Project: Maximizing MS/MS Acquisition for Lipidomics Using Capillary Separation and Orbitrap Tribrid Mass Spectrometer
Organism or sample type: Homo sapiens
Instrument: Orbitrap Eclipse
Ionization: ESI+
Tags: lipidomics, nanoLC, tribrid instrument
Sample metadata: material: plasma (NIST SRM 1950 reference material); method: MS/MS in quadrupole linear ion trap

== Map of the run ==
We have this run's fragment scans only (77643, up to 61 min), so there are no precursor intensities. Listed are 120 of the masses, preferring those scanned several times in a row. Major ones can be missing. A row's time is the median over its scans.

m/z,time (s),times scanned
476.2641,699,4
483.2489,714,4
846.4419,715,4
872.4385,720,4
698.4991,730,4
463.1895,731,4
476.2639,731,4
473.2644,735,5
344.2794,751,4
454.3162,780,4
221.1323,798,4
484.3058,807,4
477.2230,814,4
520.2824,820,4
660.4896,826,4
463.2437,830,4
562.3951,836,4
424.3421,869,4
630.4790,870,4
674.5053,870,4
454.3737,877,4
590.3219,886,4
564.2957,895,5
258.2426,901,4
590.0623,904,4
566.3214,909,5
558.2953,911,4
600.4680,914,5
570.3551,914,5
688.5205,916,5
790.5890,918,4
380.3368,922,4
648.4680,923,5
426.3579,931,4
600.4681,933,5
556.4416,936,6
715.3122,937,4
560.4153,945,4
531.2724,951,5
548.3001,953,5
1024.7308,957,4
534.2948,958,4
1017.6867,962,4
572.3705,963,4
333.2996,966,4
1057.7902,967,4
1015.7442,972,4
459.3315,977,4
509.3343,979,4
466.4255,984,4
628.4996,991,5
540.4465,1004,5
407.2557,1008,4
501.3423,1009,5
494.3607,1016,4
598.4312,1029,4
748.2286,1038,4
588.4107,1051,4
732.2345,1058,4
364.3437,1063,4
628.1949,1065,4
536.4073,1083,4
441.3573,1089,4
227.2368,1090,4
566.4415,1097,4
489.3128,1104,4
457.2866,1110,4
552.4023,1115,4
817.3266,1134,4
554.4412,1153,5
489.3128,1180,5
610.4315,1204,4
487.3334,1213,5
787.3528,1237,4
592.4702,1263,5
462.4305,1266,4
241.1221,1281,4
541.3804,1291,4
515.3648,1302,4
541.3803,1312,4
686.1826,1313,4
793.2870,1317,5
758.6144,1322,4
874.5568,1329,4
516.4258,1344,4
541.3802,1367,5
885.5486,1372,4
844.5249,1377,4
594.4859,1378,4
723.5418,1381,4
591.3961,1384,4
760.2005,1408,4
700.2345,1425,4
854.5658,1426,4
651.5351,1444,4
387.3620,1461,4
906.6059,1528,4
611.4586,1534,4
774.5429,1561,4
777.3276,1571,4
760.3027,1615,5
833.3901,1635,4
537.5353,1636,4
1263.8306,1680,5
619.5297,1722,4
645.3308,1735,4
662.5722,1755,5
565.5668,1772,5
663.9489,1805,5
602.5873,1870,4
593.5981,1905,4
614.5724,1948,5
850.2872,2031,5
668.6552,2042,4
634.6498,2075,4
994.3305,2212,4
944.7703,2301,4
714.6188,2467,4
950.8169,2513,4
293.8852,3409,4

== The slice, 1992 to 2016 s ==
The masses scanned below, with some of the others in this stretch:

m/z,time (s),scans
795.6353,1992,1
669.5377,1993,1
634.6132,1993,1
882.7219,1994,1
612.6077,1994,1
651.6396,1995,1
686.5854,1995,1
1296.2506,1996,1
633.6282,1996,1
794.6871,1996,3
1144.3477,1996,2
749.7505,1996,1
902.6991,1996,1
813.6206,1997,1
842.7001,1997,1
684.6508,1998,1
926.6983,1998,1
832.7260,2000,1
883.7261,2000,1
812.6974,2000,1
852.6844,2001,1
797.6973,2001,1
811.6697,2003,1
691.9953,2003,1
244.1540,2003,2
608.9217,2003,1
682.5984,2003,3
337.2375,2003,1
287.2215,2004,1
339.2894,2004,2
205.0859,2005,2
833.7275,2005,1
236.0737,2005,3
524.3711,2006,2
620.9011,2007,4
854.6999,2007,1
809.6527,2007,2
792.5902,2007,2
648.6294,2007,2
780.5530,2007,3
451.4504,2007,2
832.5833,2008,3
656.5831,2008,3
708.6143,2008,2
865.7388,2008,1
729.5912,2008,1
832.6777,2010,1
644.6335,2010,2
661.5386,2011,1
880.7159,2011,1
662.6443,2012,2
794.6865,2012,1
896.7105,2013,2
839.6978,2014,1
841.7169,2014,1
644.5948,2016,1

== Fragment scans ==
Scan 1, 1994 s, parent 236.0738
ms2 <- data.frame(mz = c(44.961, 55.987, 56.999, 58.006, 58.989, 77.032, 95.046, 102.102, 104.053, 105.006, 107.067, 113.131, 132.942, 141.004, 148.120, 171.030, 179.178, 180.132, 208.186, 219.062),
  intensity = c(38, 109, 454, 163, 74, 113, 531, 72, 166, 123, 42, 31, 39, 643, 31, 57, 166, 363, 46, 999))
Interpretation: The ion is C12H14NO2S+. A better scan would help confirm this. Much of the strong signal is not assigned to this ion.

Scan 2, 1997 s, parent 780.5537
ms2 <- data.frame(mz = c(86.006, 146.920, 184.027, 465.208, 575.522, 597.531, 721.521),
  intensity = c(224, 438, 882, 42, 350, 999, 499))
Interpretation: Likely the lipid PC 34:2 (C42H80NO8P, [M+Na]+). Another ion of the same compound would help confirm this.

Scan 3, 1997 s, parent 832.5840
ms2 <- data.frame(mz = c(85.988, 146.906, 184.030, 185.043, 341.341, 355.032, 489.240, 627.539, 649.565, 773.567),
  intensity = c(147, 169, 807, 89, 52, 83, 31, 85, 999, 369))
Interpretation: Ion C48H83NO8P+, likely [M+H]+ of C48H82NO8P; structure open. A better scan would help confirm this.
Peaks: 185.043 = C8H9O5+; 341.341 = C22H45O2+; 649.565 = C41H78O3P+; 773.567 = C46H80NO6P+•

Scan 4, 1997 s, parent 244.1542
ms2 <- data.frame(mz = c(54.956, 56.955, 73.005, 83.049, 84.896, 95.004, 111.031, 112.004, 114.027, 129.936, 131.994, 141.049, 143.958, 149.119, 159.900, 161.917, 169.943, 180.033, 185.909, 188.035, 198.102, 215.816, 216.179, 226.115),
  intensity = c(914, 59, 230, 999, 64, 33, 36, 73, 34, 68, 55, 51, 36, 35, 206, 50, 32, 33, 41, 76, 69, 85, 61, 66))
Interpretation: Best ion formula, uncertain: C12H22NO4+. Much of the strong signal is not assigned to this ion.

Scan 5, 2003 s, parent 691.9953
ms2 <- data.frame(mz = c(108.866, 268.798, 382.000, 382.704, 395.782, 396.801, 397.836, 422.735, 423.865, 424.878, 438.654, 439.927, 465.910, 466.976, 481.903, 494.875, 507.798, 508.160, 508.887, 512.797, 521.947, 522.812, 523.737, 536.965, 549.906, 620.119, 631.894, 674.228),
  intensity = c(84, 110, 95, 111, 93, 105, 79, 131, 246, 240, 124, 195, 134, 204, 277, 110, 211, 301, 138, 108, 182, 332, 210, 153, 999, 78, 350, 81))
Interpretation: Reads as inorganic or metal-containing ion.

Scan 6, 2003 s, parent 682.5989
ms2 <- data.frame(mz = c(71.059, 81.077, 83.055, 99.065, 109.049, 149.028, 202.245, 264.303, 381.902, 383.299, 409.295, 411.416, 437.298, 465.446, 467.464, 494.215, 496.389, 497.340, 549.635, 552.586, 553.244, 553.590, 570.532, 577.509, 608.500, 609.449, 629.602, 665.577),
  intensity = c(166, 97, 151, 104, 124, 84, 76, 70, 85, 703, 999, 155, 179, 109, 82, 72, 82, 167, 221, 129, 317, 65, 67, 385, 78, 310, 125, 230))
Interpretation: The ion is C41H80NO6+. A better scan would help confirm this. Much of the strong signal is not assigned to this ion.

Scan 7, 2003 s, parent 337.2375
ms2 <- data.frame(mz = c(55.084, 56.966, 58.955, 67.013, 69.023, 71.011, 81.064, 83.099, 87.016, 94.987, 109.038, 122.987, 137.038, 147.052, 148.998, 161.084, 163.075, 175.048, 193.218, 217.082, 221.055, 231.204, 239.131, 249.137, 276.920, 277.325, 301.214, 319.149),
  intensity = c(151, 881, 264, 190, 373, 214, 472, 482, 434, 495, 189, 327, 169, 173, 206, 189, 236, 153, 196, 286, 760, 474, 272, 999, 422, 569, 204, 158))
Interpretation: Best ion formula, uncertain: C20H33O4+. Much of the strong signal is not assigned to this ion.

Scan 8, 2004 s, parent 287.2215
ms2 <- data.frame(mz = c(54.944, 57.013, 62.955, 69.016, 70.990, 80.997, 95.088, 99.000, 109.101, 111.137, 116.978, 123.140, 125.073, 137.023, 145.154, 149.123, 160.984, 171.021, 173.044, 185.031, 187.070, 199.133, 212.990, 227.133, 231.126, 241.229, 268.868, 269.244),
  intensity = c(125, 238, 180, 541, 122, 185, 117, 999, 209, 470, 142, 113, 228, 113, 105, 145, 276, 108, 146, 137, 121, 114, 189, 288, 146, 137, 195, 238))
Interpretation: Best ion formula, uncertain: C16H31O4+. Much of the strong signal is not assigned to this ion.

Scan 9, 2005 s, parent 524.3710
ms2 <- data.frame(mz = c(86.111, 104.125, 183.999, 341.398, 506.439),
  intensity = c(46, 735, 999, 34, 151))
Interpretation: The ion is C26H55NO7P+. A better scan would help confirm this.

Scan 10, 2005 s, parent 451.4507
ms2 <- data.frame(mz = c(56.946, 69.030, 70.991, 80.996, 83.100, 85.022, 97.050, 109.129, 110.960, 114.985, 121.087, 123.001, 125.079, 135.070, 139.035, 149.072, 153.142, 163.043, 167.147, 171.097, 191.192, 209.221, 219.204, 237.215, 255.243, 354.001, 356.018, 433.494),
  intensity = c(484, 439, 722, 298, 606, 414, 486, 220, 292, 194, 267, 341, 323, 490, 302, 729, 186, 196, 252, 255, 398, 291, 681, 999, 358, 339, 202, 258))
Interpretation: Best ion formula, uncertain: C30H59O2+. Much of the strong signal is not assigned to this ion.

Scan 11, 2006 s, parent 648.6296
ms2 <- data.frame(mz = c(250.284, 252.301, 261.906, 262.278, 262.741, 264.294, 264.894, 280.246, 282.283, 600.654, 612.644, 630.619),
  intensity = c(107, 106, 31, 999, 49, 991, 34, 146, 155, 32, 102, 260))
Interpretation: Best ion formula, uncertain: C42H82NO3+. Much of the strong signal is not assigned to this ion.

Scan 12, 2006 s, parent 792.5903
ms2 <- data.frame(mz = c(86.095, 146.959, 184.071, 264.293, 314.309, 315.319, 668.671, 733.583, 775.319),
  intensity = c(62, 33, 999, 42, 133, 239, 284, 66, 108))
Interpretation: Best ion formula, uncertain: C46H83NO7P+.

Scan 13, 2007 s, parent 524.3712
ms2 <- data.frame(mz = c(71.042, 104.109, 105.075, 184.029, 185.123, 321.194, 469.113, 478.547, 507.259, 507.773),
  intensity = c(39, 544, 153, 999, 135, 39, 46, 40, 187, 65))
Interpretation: The ion is C26H55NO7P+.

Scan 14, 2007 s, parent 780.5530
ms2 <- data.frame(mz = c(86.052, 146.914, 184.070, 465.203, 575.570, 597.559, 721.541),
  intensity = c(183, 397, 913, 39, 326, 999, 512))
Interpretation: Ion C44H79NO8P+, likely [M+H]+ of C44H78NO8P; structure open.

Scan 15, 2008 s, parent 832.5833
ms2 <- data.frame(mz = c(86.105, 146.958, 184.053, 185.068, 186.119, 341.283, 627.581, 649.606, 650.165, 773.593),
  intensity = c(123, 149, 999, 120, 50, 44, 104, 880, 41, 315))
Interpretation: The ion is C46H84NNaO8P+. A better scan would help confirm this.

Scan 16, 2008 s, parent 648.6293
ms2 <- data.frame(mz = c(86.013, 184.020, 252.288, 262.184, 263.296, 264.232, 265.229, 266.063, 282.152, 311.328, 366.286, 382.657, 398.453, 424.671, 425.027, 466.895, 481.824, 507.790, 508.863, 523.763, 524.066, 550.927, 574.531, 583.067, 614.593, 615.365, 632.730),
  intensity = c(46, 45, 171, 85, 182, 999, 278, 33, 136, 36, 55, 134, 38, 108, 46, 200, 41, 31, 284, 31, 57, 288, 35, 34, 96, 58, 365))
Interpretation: Best ion formula, uncertain: C42H82NO3+. Much of the strong signal is not assigned to this ion.

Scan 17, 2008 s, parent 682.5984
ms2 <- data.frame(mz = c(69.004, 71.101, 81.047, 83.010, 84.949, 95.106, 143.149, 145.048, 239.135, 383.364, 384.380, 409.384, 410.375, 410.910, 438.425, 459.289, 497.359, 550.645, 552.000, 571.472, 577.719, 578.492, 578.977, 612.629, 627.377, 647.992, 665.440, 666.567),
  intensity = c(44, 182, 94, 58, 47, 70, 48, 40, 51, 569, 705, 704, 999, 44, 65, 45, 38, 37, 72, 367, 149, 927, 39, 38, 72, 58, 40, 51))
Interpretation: The ion is C41H80NO6+. A better scan would help confirm this.

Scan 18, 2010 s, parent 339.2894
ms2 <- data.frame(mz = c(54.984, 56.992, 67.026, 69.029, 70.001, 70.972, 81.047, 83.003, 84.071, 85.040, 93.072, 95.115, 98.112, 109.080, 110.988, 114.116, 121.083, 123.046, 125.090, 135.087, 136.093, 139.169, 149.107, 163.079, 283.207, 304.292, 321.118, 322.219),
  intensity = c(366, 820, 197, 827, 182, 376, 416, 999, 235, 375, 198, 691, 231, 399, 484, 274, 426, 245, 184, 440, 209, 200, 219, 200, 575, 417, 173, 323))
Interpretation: Unknown.

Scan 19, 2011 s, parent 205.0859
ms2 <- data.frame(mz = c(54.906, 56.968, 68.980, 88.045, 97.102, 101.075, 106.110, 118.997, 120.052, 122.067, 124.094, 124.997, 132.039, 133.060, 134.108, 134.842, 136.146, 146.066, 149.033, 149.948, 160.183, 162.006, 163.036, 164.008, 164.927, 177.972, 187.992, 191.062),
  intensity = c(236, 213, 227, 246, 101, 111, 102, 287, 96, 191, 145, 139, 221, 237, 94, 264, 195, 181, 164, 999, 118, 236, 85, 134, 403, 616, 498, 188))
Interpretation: Best ion formula, uncertain: C12H13O3+. Much of the strong signal is not assigned to this ion.

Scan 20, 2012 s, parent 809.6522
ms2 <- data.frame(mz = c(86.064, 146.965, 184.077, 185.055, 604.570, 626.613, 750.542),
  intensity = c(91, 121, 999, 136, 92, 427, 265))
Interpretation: Best ion formula, uncertain: C47H90N2O6P+.

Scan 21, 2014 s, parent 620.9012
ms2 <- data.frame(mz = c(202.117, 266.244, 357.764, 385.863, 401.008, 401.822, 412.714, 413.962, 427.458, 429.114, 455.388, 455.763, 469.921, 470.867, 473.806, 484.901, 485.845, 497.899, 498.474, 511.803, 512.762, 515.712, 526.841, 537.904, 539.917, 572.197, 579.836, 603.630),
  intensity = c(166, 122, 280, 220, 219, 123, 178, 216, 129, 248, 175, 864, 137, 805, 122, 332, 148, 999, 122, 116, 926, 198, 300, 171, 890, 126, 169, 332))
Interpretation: Reads as inorganic or metal-containing ion.

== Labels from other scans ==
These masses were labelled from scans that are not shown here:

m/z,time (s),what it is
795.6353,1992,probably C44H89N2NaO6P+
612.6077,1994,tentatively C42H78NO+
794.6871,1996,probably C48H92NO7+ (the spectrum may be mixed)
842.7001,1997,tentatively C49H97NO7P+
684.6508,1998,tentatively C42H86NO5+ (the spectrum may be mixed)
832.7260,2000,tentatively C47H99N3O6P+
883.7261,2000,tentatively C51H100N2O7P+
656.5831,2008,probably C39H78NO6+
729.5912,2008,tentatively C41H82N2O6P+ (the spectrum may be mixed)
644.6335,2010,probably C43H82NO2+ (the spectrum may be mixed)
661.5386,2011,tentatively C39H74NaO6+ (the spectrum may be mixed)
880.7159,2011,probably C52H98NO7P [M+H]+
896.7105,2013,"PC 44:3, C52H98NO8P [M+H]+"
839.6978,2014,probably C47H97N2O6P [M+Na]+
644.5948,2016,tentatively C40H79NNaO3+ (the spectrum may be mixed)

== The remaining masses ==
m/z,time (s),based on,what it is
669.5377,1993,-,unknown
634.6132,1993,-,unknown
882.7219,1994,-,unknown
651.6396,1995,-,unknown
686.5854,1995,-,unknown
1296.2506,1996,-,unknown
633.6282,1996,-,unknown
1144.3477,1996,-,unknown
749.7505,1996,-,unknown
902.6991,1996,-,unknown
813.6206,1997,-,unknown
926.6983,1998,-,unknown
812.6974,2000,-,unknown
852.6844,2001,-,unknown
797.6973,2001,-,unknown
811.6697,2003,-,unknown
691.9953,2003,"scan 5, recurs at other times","probably an inorganic or metal-containing ion (perhaps background, or a peak's tail)"
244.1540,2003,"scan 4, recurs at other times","tentatively C12H22NO4+ (the spectrum may be mixed) (perhaps background, or a peak's tail)"
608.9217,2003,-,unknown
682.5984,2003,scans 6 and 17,probably C41H80NO6+ (the spectrum may be mixed)
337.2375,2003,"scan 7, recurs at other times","tentatively C20H33O4+ (the spectrum may be mixed) (perhaps background, or a peak's tail)"
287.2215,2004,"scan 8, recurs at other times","tentatively C16H31O4+ (the spectrum may be mixed) (perhaps background, or a peak's tail)"
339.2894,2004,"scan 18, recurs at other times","unknown (perhaps background, or a peak's tail)"
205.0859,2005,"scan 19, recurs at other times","tentatively C12H13O3+ (the spectrum may be mixed) (perhaps background, or a peak's tail)"
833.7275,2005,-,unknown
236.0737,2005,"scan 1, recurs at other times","probably C12H14NO2S+ (the spectrum may be mixed) (perhaps background, or a peak's tail)"
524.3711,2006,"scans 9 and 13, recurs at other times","probably C26H55NO7P+ (perhaps background, or a peak's tail)"
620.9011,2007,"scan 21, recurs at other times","probably an inorganic or metal-containing ion (perhaps background, or a peak's tail)"
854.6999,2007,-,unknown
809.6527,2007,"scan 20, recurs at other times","tentatively C47H90N2O6P+ (perhaps background, or a peak's tail)"
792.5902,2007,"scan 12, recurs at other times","tentatively C46H83NO7P+ (perhaps background, or a peak's tail)"
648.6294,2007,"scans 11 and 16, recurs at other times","tentatively C42H82NO3+ (the spectrum may be mixed) (perhaps background, or a peak's tail)"
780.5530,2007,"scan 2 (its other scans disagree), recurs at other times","likely PC 34:2, C42H80NO8P [M+Na]+ (perhaps background, or a peak's tail)"
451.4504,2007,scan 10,tentatively C30H59O2+ (the spectrum may be mixed)
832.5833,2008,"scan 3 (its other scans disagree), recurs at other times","probably C48H82NO8P [M+H]+ (perhaps background, or a peak's tail)"
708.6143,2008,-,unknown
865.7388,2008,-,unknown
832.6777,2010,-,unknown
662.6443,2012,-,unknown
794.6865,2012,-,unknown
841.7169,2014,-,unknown